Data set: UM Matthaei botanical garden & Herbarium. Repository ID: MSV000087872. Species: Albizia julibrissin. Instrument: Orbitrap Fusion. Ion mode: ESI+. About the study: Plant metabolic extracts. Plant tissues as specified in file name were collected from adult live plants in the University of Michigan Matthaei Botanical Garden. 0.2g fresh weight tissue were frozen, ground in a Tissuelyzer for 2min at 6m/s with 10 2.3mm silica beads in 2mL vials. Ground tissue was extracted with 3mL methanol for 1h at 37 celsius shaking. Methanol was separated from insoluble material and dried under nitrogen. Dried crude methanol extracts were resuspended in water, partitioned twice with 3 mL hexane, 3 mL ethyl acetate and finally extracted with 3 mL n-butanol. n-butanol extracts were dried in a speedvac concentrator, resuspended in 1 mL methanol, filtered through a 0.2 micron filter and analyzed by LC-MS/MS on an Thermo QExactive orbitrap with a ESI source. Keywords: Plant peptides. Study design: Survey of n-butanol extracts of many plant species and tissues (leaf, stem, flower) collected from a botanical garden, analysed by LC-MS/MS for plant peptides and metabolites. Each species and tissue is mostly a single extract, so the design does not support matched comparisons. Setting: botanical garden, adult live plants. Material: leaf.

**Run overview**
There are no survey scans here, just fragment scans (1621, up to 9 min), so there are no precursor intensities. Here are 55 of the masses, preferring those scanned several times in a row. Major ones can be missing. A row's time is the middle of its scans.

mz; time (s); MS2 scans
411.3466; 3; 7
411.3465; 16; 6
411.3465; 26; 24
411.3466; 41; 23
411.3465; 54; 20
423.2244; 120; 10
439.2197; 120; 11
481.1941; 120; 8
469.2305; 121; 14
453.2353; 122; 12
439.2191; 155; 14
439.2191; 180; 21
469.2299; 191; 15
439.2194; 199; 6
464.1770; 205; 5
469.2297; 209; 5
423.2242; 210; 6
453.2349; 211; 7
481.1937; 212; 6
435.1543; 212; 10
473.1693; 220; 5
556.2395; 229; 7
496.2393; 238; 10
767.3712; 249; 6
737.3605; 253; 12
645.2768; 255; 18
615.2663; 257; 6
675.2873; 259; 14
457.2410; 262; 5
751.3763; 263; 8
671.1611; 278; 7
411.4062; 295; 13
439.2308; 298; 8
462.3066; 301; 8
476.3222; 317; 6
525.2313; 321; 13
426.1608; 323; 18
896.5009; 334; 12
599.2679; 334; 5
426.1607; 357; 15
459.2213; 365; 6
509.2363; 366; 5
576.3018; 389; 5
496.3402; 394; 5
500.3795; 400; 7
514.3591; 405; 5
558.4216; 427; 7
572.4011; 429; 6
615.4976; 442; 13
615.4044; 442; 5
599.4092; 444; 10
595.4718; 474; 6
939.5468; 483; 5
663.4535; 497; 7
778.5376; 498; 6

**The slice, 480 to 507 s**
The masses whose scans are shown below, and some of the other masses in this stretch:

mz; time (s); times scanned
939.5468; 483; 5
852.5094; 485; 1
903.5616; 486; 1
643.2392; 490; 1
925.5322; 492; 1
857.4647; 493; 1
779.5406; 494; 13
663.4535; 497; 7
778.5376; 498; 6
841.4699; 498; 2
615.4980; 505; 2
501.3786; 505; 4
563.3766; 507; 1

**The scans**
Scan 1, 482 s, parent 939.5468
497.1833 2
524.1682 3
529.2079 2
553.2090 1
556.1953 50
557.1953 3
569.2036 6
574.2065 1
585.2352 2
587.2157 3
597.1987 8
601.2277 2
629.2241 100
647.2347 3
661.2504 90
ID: Best ion formula, uncertain: C49H80NO16+. What was isolated is the M+1 isotope of that ion.

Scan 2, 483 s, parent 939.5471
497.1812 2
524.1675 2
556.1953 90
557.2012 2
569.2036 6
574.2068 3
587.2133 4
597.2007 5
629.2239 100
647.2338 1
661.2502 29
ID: Best ion formula, uncertain: C49H80NO16+. What was isolated is the M+1 isotope of that ion.

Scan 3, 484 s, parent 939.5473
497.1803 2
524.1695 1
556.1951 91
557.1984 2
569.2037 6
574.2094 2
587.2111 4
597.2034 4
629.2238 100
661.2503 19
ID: Best ion formula, uncertain: C49H80NO16+. What was isolated is the M+1 isotope of that ion.

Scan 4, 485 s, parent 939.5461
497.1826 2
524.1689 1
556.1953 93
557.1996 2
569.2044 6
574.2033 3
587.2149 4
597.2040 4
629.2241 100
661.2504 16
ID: Best ion formula, uncertain: C49H80NO16+. What was isolated is the M+1 isotope of that ion.

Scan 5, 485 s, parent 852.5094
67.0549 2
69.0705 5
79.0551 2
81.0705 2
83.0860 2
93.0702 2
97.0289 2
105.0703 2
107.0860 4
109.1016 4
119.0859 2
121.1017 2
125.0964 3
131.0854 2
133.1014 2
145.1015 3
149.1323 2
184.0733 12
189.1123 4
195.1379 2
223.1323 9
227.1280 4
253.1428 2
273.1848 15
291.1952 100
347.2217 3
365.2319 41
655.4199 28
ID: Ion C45H74NO14+, likely [M+NH4]+ of C45H70O14; structure open.
Peak formulas, by exact mass:
- 655.4199: C39H59O8+ (C6H15NO6 lost)
- 365.2319: C21H33O5+
- 291.1952: C18H27O3+
- 273.1848: C18H25O2+
- 227.1280: C12H19O4+
- 223.1323: C13H19O3+
- 107.0860: C8H11+
- 69.0705: C5H9+

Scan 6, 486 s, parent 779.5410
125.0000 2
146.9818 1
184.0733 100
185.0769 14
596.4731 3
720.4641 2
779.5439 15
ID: Likely the lipid PC 36:6 (C44H76NO8P, [M+H]+). What was isolated is the M+1 isotope of that ion.

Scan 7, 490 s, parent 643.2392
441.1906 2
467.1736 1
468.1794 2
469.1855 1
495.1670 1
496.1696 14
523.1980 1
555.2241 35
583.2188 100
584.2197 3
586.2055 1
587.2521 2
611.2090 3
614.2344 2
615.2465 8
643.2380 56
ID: Ion C34H35N4O9+, likely [M+H]+ of C34H34N4O9; structure open.
Peak formulas, by exact mass:
- 643.2380: precursor
- 615.2465: C33H35N4O8+ (CO lost)
- 583.2188: C32H31N4O7+ (C2H4O2 lost)
- 555.2241: C31H31N4O6+ (C3H4O3 lost)

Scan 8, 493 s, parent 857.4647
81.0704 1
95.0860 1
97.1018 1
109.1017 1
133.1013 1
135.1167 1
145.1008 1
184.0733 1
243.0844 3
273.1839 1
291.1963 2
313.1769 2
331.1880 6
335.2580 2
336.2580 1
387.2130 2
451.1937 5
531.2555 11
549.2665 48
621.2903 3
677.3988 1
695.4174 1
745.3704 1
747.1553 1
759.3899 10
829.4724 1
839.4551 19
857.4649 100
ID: Best ion formula, uncertain: C45H70NaO14+.
Peak formulas, by exact mass:
- 857.4649: precursor
- 839.4551: C45H68NaO13+ (H2O lost)
- 549.2665: C27H42NaO10+
- 531.2555: C27H40NaO9+
- 387.2130: C30H27+
- 331.1880: C18H28NaO4+
- 243.0844: C9H16NaO6+

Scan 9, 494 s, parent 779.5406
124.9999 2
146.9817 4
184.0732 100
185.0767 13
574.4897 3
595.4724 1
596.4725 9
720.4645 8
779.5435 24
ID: Likely the lipid PC 36:6 (C44H76NO8P, [M+H]+). What was isolated is the M+1 isotope of that ion.

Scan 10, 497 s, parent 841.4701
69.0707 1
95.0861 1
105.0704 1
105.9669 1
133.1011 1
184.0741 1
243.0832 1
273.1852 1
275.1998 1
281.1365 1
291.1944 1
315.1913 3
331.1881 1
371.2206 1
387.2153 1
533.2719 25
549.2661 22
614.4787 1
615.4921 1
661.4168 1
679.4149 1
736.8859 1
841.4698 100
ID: Best ion formula, uncertain: C45H70NaO13+.
Peak formulas, by exact mass:
- 841.4698: precursor
- 549.2661: C27H42NaO10+
- 533.2719: C27H42NaO9+
- 331.1881: C18H28NaO4+
- 291.1944: C16H28NaO3+

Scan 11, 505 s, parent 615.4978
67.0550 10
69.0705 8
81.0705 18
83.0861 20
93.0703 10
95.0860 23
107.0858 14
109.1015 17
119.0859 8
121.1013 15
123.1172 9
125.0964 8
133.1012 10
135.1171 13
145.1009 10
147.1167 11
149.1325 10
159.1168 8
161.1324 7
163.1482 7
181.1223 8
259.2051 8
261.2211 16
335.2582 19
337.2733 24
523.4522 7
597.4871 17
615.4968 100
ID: Ion formula C39H67O5+; adduct and structure open. This scan alone may not settle the call.
Peak formulas, by exact mass:
- 615.4968: precursor
- 597.4871: C39H65O4+ (H2O lost)
- 523.4522: C36H59O2+ (C3H8O3 lost)
- 337.2733: C21H37O3+
- 335.2582: C21H35O3+
- 261.2211: C18H29O+
- 259.2051: C18H27O+
- 181.1223: C11H17O2+
- 163.1482: C12H19+
- 161.1324: C12H17+
- 159.1168: C12H15+
- 149.1325: C11H17+
- 147.1167: C11H15+
- 145.1009: C11H13+
- 135.1171: C10H15+
- 133.1012: C10H13+
- 125.0964: C8H13O+
- 123.1172: C9H15+
- 121.1013: C9H13+
- 119.0859: C9H11+
- 109.1015: C8H13+
- 107.0858: C8H11+
- 95.0860: C7H11+
- 93.0703: C7H9+
- 83.0861: C6H11+
- 81.0705: C6H9+
- 69.0705: C5H9+
- 67.0550: C5H7+

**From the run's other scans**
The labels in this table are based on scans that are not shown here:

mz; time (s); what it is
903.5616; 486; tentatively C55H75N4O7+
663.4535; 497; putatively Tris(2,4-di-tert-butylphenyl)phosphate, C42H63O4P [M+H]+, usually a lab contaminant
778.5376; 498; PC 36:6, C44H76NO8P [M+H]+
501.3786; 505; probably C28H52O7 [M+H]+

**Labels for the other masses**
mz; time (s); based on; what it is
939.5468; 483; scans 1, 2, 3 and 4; perhaps an isotope peak of C49H80NO16+
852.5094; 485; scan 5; probably C45H70O14 [M+NH4]+
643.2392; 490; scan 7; probably C34H34N4O9 [M+H]+
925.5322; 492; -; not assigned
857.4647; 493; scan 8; tentatively C45H70NaO14+
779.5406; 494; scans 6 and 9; perhaps an isotope peak of C44H77NO8P+
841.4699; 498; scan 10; tentatively C45H70NaO13+
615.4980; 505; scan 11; probably C39H67O5+
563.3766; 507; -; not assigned